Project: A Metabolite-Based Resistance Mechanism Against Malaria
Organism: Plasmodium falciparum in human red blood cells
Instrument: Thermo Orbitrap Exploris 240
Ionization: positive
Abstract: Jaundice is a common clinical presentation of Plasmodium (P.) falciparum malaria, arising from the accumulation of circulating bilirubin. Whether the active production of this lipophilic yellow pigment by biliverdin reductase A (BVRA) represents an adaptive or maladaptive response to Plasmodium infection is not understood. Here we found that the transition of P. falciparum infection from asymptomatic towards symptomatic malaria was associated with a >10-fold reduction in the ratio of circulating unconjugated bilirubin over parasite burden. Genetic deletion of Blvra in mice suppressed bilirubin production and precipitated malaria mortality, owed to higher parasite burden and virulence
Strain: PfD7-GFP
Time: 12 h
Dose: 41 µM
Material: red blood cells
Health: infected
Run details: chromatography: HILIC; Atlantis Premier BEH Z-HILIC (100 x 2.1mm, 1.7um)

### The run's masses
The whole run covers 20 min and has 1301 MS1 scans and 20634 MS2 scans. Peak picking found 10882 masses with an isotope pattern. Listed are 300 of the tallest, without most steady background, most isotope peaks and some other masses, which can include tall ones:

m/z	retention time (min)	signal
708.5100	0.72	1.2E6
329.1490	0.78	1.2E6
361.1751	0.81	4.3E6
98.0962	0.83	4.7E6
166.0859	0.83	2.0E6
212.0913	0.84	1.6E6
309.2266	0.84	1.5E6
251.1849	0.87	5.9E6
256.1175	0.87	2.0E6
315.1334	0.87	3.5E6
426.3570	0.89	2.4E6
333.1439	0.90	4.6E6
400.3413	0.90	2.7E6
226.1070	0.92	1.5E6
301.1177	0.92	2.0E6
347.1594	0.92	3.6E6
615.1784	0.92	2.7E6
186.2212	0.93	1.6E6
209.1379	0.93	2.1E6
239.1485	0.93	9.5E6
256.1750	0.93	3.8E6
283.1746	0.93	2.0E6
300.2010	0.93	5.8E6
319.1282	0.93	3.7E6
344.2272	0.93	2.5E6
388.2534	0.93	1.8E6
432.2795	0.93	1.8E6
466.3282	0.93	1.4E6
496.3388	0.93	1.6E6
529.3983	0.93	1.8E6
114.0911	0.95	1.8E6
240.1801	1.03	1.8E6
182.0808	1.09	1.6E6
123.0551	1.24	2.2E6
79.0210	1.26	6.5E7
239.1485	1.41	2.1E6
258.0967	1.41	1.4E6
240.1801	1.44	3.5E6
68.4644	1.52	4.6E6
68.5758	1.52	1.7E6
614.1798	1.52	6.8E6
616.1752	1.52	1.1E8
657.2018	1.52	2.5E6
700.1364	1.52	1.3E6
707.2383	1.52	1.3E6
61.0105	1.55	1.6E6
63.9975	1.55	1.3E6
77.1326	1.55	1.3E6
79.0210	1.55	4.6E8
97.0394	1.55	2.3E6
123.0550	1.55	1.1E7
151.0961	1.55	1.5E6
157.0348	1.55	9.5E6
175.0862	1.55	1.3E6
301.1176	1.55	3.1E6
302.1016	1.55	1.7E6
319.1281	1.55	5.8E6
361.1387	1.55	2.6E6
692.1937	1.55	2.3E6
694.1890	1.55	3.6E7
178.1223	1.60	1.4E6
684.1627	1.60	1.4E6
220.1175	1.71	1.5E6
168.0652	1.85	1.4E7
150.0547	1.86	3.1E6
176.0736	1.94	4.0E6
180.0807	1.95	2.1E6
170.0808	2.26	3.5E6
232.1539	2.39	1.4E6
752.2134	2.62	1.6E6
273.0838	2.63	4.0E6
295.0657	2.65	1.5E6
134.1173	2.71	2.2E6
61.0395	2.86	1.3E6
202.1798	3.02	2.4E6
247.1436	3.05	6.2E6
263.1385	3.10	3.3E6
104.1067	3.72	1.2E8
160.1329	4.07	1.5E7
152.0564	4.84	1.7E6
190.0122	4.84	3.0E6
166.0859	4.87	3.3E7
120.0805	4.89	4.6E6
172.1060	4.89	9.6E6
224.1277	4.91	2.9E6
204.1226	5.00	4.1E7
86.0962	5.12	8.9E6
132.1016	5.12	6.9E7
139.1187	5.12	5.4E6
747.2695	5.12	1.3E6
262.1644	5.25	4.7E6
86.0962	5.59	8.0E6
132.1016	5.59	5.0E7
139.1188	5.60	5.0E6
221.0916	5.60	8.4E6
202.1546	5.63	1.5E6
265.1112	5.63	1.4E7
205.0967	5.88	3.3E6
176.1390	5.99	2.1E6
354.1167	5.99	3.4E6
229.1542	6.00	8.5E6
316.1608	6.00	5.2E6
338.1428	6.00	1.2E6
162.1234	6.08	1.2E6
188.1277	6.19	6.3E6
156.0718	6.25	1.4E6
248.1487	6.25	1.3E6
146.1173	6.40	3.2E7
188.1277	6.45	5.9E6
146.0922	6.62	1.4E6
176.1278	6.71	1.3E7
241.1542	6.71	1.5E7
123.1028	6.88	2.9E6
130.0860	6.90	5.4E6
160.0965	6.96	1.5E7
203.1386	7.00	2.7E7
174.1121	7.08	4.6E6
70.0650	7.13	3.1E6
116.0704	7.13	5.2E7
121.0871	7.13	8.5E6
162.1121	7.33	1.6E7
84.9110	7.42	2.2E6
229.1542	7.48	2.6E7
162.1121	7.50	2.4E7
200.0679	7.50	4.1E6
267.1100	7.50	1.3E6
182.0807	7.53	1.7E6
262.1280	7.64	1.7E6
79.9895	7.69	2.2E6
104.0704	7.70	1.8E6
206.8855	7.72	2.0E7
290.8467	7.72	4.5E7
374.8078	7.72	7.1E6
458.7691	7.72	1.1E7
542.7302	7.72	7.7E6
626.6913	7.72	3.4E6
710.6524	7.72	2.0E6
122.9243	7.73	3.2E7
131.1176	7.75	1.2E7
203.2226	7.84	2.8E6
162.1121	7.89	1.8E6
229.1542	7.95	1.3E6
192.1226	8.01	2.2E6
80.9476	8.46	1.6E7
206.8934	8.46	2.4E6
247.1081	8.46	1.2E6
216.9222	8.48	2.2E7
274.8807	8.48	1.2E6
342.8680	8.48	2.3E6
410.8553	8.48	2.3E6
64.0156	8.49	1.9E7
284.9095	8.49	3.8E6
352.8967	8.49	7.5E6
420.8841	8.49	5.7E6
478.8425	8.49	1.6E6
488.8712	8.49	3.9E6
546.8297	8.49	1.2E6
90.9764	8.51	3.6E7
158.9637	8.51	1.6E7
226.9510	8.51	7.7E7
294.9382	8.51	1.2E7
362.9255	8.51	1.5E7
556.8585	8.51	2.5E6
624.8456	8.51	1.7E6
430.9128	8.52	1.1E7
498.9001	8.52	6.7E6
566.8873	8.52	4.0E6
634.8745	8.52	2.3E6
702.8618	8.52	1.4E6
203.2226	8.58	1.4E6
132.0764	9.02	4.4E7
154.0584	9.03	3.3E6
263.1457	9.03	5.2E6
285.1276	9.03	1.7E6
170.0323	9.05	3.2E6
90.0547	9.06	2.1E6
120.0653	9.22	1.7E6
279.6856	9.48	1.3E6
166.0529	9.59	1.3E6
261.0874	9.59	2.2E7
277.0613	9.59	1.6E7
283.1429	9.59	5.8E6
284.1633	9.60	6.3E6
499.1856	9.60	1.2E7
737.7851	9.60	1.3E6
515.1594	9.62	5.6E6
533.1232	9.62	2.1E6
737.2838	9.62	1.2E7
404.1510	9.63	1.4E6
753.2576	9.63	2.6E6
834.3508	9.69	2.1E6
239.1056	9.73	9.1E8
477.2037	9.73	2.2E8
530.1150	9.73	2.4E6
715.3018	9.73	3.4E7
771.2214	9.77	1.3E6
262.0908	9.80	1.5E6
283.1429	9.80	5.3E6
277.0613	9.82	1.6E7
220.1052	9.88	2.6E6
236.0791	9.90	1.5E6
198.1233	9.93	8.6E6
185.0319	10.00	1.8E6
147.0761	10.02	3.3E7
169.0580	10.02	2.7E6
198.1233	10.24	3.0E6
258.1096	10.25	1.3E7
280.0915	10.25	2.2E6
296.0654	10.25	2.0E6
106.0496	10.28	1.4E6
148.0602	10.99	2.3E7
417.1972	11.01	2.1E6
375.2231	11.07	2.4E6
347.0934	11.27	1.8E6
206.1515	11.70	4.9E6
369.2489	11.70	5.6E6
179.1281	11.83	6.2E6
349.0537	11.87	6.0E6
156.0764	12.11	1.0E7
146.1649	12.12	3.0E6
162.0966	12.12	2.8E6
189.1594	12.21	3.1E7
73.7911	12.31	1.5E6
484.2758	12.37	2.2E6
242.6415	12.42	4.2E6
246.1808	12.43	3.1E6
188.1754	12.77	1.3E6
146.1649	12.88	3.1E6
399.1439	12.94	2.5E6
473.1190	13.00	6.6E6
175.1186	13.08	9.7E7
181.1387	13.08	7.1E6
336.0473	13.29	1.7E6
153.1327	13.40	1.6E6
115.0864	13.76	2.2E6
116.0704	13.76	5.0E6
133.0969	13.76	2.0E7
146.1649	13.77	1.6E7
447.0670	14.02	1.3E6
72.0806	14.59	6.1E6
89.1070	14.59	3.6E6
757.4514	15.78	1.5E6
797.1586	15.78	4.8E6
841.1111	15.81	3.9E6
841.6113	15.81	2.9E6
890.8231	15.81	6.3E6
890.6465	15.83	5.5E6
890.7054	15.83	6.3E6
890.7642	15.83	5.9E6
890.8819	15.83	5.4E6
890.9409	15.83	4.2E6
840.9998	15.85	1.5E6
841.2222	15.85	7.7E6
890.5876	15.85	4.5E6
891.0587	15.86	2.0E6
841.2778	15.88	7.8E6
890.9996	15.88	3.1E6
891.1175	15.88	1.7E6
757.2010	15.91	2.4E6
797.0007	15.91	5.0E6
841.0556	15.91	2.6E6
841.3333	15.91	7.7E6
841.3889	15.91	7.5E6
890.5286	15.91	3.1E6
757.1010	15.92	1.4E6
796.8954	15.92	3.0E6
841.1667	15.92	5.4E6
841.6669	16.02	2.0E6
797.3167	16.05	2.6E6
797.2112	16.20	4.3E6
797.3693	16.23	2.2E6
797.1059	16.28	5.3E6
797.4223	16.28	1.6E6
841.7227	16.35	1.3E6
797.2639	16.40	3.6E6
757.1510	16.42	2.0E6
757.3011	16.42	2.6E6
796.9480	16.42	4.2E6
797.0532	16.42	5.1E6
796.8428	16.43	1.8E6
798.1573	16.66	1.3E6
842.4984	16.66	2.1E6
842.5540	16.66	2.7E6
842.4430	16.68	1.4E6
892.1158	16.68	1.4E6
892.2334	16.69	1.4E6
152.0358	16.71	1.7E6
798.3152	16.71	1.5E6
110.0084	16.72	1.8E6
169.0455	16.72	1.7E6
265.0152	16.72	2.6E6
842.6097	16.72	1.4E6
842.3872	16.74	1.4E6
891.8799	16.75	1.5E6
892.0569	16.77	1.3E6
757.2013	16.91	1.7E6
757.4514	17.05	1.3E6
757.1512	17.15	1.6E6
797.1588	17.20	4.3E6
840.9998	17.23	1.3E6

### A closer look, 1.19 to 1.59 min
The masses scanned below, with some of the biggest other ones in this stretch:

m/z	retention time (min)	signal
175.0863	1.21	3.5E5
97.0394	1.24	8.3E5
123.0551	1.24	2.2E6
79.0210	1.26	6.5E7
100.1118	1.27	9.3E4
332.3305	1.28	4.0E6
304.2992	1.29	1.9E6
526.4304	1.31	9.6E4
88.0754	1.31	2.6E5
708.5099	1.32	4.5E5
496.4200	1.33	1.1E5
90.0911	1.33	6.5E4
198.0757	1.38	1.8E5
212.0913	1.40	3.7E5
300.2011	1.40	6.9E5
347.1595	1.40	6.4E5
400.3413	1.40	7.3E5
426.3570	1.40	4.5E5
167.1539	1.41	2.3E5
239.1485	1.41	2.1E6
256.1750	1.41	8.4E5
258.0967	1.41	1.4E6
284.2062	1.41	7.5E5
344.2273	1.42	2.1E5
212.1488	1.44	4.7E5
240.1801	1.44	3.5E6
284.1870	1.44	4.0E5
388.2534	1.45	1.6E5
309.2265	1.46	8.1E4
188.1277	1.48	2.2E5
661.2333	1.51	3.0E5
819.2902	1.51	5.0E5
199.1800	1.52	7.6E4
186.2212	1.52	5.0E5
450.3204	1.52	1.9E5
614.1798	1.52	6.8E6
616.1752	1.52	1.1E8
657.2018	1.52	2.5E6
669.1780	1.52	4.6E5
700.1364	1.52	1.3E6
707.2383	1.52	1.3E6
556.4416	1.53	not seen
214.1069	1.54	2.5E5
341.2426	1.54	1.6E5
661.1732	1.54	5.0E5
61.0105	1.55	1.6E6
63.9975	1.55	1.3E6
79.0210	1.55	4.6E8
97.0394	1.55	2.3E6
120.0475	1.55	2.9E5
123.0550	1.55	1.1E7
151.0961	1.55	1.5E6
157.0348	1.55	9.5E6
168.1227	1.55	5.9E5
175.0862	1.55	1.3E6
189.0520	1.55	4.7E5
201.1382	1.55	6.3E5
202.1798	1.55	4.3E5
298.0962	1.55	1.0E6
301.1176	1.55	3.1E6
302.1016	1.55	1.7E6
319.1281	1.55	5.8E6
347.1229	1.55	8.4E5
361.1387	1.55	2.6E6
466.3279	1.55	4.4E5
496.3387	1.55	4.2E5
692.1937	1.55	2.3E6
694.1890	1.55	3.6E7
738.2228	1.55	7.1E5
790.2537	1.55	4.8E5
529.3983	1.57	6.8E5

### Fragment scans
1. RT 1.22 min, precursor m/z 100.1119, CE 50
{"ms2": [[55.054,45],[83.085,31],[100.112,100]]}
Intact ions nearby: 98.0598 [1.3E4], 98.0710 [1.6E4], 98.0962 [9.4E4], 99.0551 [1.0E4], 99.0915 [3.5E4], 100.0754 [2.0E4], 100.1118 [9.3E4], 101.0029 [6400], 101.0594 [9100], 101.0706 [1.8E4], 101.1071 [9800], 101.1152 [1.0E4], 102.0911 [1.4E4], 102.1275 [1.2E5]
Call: Composition C6H14N+; not identified further. (p = 1.00).
Peak formulas, by exact mass:
  55.054 C4H7+
  83.085 C6H11+
  100.112 C6H14N+ (precursor)

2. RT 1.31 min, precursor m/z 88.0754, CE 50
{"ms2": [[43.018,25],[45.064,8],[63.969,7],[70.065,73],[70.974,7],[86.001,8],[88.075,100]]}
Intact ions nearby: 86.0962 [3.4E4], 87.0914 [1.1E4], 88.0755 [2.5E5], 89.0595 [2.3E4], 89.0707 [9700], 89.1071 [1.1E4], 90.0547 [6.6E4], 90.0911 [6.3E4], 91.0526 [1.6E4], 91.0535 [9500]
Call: Likely formula C4H9NO ([M+H]+, ion C4H10NO+). (p = 0.97).
Peak formulas, by exact mass:
  43.018 C2H3O+
  70.065 C4H8N+
  88.075 C4H10NO+ (precursor)
Candidates for C4H9NO [M+H]+, with the chance of each:
  2-(1-Aziridinyl)ethanol, OCCN1CC1 0.16
  3-aminobut-3-en-2-ol, C=C(N)C(C)O 0.06
  (1-methylaziridin-2-yl)methanol, CN1CC1CO 0.04
  none of these 0.74

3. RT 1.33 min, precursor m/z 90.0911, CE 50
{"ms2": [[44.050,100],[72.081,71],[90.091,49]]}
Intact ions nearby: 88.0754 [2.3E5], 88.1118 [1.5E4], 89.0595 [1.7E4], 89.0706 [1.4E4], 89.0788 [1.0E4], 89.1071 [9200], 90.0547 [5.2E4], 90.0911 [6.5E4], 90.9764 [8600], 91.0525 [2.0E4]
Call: Likely formula C4H11NO ([M+H]+, ion C4H12NO+). (p = 0.99). Likely class: Organonitrogen compounds.
Peak formulas, by exact mass:
  44.050 C2H6N+
  72.081 C4H10N+
  90.091 C4H12NO+ (precursor)
Candidates for C4H11NO [M+H]+, with the chance of each:
  Dimethylethanolamine, CN(C)CCO 0.33
  2-(ethylamino)ethanol, CCNCCO 0.27
  none of these 0.40

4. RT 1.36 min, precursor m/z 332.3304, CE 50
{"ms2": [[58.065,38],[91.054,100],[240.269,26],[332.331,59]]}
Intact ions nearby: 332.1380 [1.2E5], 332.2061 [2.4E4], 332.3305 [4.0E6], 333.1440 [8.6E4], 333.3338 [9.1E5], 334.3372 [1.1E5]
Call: [M]+ of C23H42N: Benzyl-dimethyl-tetradecylammonium, CCCCCCCCCCCCCC[N+](C)(C)Cc1ccccc1, or an isomer much like it. (p = 0.97). Likely class: Benzene and substituted derivatives.
Peak formulas, by exact mass:
  58.065 C3H8N+
  91.054 C7H7+
  240.269 C16H34N+
  332.331 C23H42N+ (precursor)

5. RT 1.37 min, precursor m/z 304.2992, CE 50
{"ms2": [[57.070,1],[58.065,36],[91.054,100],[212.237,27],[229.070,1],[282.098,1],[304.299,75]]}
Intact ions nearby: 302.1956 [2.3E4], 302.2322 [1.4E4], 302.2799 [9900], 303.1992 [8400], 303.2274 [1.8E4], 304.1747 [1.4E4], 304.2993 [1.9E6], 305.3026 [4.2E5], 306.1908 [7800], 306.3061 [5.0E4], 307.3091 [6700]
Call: Composition C21H38N+; not identified further. (p = 1.00). Likely class: Benzene and substituted derivatives.
Peak formulas, by exact mass:
  58.065 C3H8N+
  91.054 C7H7+
  212.237 C14H30N+
  304.299 C21H38N+ (precursor)

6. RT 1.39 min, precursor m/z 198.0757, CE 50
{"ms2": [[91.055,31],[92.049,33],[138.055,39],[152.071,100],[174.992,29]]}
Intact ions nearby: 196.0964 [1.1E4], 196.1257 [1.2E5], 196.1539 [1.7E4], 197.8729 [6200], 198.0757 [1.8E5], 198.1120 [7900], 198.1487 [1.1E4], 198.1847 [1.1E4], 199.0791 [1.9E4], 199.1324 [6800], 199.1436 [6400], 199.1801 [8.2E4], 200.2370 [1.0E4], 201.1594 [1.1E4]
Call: Composition C9H12NO4+; not identified further. (p = 1.00).
Peak formulas, by exact mass:
  91.055 C7H7+
  92.049 C6H6N+
  138.055 C7H8NO2+
  152.071 C8H10NO2+

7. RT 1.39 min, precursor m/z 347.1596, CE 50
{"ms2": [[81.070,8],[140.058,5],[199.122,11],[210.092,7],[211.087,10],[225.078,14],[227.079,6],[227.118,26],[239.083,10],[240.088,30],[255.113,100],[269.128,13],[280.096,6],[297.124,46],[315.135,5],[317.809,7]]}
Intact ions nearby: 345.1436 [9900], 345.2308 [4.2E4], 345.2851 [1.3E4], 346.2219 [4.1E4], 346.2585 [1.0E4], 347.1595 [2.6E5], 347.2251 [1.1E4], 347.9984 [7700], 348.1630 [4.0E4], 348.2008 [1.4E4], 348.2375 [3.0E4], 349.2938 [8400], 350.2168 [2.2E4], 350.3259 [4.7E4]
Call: Ion formula probably C18H23N2O5+. (p = 0.51).
Peak formulas, by exact mass:
  81.070 C6H9+
  199.122 C13H15N2+
  210.092 C14H12NO+
  211.087 C13H11N2O+
  225.078 C14H11NO2+•
  227.118 C14H15N2O+
  255.113 C15H15N2O2+
  269.128 C16H17N2O2+
  280.096 C17H14NO3+
  297.124 C17H17N2O3+

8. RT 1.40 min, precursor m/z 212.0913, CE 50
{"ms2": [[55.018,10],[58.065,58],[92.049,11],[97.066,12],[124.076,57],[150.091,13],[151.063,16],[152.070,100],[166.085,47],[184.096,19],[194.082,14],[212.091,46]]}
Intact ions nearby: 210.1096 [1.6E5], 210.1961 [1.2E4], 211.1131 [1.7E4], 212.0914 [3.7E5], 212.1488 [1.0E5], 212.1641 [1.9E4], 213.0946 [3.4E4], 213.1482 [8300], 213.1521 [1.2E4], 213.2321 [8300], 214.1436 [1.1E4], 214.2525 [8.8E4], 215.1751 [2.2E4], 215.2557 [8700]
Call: Composition C10H14NO4+; not identified further. (p = 1.00).
Peak formulas, by exact mass:
  55.018 C3H3O+
  58.065 C3H8N+
  92.049 C6H6N+
  97.066 C6H9O+
  124.076 C7H10NO+
  150.091 C9H12NO+
  151.063 C8H9NO2+•
  152.070 C8H10NO2+
  166.085 C9H12NO2+
  184.096 C9H14NO3+
  194.082 C10H12NO3+
  212.091 C10H14NO4+ (precursor)

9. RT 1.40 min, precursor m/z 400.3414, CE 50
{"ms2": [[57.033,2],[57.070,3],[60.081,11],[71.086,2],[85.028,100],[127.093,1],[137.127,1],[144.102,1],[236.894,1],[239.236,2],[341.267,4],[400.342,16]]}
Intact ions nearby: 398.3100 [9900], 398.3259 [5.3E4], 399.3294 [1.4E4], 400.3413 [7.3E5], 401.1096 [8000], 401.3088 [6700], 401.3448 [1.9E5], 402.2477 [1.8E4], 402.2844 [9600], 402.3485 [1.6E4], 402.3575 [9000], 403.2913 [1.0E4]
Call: Composition C23H46NO4+; not identified further. (p = 1.00). Likely class: Fatty Acyls.
Peak formulas, by exact mass:
  60.081 C3H10N+
  85.028 C4H5O2+
  400.342 C23H46NO4+ (precursor)

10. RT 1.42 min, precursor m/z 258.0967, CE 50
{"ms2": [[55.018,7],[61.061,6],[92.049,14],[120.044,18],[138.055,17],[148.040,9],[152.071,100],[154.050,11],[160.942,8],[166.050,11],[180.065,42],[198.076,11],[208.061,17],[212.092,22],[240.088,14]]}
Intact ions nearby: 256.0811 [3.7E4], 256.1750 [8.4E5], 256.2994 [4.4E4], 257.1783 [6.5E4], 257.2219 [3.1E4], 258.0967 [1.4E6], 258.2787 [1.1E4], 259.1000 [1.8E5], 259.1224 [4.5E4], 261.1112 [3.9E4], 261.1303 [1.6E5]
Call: Likely formula C11H15NO6 ([M+H]+, ion C11H16NO6+). (p = 0.98). Likely class: Carboxylic acids and derivatives.
Peak formulas, by exact mass:
  55.018 C3H3O+
  92.049 C6H6N+
  120.044 C7H6NO+
  138.055 C7H8NO2+
  152.071 C8H10NO2+
  154.050 C7H8NO3+
  166.050 C8H8NO3+
  180.065 C9H10NO3+
  198.076 C9H12NO4+
  212.092 C10H14NO4+
Candidates for C11H15NO6 [M+H]+, with the chance of each:
  COC(=O)CCC(C#N)(CCC(=O)O)C(=O)OC (in silico) 0.09
  COC(=O)C(CC(=O)O)C1N=CCCC1C(=O)O 0.05
  COC(=O)C1C(C(=O)O)C2CCC1N2C(=O)OC 0.03
  none of these 0.83

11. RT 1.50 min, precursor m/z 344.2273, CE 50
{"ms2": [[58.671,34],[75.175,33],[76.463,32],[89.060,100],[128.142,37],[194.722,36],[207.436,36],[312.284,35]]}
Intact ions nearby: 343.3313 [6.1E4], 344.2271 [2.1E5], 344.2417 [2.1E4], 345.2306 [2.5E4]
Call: Tentatively heptaethylene glycol, OCCOCCOCCOCCOCCOCCOCCO (C14H30O8, [M+NH4]+). Much of the strong signal is not assigned to this ion.

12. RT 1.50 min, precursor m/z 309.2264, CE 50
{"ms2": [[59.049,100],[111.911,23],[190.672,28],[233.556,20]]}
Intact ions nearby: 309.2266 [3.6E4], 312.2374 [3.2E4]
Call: Likely formula C15H32O6 ([M+H]+, ion C15H33O6+). This scan alone may not settle the call. (p = 0.73).
Peak formulas, by exact mass:
  59.049 C3H7O+
Candidates for C15H32O6 [M+H]+, with the chance of each:
  PPG (5), CC(O)COC(C)COC(C)COC(C)COC(C)CO 0.35
  none of these 0.65

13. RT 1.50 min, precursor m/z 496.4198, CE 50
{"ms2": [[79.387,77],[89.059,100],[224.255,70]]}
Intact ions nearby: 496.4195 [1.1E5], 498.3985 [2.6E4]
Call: Ion formula probably C26H58NO7+. This scan alone may not settle the call. Much of the strong signal is not assigned to this ion.

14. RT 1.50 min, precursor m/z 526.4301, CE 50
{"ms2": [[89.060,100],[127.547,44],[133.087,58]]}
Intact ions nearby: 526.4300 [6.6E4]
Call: Ion formula probably C27H60NO8+. This scan alone may not settle the call. (p = 0.70)

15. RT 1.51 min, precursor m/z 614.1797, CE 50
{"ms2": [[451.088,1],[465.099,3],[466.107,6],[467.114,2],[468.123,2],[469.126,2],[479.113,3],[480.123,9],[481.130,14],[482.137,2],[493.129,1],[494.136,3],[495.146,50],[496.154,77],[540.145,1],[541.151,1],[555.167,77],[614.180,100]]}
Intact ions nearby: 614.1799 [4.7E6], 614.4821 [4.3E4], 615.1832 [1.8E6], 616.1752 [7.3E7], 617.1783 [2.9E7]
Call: Ion formula probably C22H32N9O8S2+. Another ion of the same compound would help confirm this. (p = 0.52).
Peak formulas, by exact mass:
  466.107 C16H20N9O4S2+
  479.113 C14H23N8O7S2+
  480.123 C17H22N9O4S2+
  614.180 C22H32N9O8S2+ (precursor)

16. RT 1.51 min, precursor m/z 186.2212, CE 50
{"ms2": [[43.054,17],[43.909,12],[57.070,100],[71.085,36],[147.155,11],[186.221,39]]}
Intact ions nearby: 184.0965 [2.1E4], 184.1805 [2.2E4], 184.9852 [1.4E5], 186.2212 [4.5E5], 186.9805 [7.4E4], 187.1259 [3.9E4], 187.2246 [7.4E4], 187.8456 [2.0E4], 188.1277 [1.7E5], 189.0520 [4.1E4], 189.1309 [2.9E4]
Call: Composition C12H28N+; not identified further. (p = 1.00). Likely class: Organonitrogen compounds.
Peak formulas, by exact mass:
  43.054 C3H7+
  57.070 C4H9+
  71.085 C5H11+
  186.221 C12H28N+ (precursor)

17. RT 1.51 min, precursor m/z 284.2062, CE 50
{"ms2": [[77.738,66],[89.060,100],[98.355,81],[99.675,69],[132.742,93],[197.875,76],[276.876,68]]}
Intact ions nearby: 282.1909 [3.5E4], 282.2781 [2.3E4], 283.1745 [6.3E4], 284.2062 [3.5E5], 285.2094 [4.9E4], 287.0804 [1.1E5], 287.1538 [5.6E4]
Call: Composition C12H30NO6+; not identified further. This scan alone may not settle the call. Much of the strong signal is not assigned to this ion.

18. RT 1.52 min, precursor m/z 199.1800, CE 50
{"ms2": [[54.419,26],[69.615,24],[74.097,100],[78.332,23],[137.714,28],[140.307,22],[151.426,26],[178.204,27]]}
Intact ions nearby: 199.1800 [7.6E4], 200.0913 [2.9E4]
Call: Composition C11H23N2O+; not identified further. This scan alone may not settle the call. Much of the strong signal is not assigned to this ion.

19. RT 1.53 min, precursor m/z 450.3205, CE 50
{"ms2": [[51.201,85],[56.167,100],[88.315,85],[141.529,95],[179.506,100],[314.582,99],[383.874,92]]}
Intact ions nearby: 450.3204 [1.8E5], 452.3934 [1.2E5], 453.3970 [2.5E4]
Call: Ion formula probably C26H44NO5+. This scan alone may not settle the call. Much of the strong signal is not assigned to this ion.

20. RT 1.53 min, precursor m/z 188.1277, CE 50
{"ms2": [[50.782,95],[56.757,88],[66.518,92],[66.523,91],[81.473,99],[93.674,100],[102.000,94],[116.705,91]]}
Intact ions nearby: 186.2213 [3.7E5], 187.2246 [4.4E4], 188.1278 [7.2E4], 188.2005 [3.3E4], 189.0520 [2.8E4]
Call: Composition C9H18NO3+; not identified further. This scan alone may not settle the call. Much of the strong signal is not assigned to this ion.

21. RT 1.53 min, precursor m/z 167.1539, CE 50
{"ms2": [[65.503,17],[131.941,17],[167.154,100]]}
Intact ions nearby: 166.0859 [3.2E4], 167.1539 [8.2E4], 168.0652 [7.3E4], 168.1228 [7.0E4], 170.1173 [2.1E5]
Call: Ion formula probably C10H19N2+. This scan alone may not settle the call.

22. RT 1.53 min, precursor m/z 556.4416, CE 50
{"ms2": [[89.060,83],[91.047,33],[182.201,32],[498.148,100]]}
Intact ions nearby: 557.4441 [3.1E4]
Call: Ion formula probably C28H62NO9+. This scan alone may not settle the call. Much of the strong signal is not assigned to this ion.

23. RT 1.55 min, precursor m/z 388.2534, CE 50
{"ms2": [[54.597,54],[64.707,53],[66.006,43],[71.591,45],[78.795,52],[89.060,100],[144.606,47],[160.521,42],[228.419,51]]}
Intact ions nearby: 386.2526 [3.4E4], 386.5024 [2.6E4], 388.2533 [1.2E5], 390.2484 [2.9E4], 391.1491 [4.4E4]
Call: Ion formula probably C16H38NO9+. This scan alone may not settle the call. Much of the strong signal is not assigned to this ion.

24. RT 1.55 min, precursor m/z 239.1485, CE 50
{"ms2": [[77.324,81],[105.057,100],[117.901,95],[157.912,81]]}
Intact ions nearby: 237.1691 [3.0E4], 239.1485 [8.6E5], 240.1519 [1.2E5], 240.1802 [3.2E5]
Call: Composition C10H23O6+; not identified further. This scan alone may not settle the call. Much of the strong signal is not assigned to this ion.

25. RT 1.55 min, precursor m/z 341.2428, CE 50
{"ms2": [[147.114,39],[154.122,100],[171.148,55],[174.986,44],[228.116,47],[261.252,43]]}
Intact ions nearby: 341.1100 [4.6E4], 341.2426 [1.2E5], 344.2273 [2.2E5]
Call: Ion formula probably C18H33N2O4+. This scan alone may not settle the call.

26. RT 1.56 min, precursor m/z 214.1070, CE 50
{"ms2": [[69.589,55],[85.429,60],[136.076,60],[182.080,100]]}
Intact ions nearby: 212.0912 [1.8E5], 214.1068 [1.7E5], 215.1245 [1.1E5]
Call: Composition C10H16NO4+; not identified further. This scan alone may not settle the call. (p = 0.97).
Peak formulas, by exact mass:
  136.076 C8H10NO+
  182.080 C9H12NO3+

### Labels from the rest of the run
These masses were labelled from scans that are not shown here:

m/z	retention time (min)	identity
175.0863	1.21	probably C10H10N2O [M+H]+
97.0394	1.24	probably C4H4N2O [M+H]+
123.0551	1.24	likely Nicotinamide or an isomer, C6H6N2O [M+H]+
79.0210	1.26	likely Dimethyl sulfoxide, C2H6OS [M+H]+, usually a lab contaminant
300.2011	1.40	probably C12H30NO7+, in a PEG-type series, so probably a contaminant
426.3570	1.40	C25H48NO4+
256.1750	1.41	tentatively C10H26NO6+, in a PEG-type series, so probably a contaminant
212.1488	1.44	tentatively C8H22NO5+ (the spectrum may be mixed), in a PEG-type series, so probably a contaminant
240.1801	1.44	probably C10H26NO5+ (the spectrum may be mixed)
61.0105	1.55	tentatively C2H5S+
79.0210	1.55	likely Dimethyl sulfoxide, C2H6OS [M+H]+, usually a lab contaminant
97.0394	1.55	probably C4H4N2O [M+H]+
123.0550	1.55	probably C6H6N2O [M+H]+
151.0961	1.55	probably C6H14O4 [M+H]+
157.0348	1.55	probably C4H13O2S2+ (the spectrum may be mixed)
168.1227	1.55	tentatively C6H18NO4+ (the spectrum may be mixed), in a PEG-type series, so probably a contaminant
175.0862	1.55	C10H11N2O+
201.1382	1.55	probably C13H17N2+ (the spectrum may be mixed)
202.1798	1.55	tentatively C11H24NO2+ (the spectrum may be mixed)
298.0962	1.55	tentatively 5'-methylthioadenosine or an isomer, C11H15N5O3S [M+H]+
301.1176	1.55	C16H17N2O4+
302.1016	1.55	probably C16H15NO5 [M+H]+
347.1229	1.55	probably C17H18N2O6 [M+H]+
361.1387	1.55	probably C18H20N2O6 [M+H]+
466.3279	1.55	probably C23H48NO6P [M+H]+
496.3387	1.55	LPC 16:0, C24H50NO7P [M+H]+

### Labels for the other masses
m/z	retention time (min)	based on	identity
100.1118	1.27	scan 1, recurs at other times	C6H14N+ (perhaps background, or a peak's tail)
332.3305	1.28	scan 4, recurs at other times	Benzyl-dimethyl-tetradecylammonium or an isomer, C23H42N [M]+, usually a lab contaminant (perhaps background, or a peak's tail)
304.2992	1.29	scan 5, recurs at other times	C21H38N+ (perhaps background, or a peak's tail)
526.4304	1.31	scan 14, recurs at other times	tentatively C27H60NO8+ (perhaps background, or a peak's tail)
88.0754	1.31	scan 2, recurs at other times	probably C4H9NO [M+H]+ (perhaps background, or a peak's tail)
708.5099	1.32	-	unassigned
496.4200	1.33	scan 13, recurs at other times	tentatively C26H58NO7+ (the spectrum may be mixed) (perhaps background, or a peak's tail)
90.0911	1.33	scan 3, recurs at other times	probably C4H11NO [M+H]+ (perhaps background, or a peak's tail)
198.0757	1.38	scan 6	C9H12NO4+
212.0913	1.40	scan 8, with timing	C10H14NO4+, probably an in-source fragment of the molecule that gives 258.0967 (C11H15NO6)
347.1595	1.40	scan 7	tentatively C18H23N2O5+
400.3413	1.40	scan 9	C23H46NO4+
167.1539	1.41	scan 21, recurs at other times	tentatively C10H19N2+ (perhaps background, or a peak's tail)
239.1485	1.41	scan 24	probably C10H23O6+ (the spectrum may be mixed)
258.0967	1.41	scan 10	probably C11H15NO6 [M+H]+
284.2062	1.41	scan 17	probably C12H30NO6+ (the spectrum may be mixed)
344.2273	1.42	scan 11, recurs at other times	tentatively heptaethylene glycol, C14H30O8 [M+NH4]+ (the spectrum may be mixed), usually a lab contaminant (perhaps background, or a peak's tail)
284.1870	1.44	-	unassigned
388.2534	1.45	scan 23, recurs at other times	tentatively C16H38NO9+ (the spectrum may be mixed) (perhaps background, or a peak's tail)
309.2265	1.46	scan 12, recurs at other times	probably C15H32O6 [M+H]+ (perhaps background, or a peak's tail)
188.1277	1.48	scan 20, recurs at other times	probably C9H18NO3+ (the spectrum may be mixed) (perhaps background, or a peak's tail)
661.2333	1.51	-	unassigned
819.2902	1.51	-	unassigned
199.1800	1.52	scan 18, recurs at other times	probably C11H23N2O+ (the spectrum may be mixed) (perhaps background, or a peak's tail)
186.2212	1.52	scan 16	C12H28N+
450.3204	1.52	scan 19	tentatively C26H44NO5+ (the spectrum may be mixed)
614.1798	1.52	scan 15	tentatively C22H32N9O8S2+
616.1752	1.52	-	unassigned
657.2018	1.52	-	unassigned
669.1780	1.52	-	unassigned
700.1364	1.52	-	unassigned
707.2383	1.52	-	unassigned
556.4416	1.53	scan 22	tentatively C28H62NO9+ (the spectrum may be mixed) (not in the survey scan, so doubtful)
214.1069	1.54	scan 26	probably C10H16NO4+
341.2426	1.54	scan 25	tentatively C18H33N2O4+
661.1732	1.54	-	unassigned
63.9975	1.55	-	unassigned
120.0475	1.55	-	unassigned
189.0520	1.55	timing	probably [M+K]+ of the molecule that gives 151.0961 (C6H14O4)
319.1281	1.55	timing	probably [M+NH4]+ of the molecule that gives 302.1016 (C16H15NO5)
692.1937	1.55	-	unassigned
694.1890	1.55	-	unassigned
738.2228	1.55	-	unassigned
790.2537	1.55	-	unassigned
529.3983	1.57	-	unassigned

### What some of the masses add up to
- At 1.41 min, 2 masses probably come from one molecule, C11H15NO6: 258.0967 [M+H]+ and 212.0913 fragment.
- At 1.55 min, 2 masses probably come from one molecule, C16H15NO5: 302.1016 [M+H]+ and 319.1281 [M+NH4]+.
- At 1.55 min, 2 masses probably come from one molecule, C6H14O4: 151.0961 [M+H]+ and 189.0520 [M+K]+.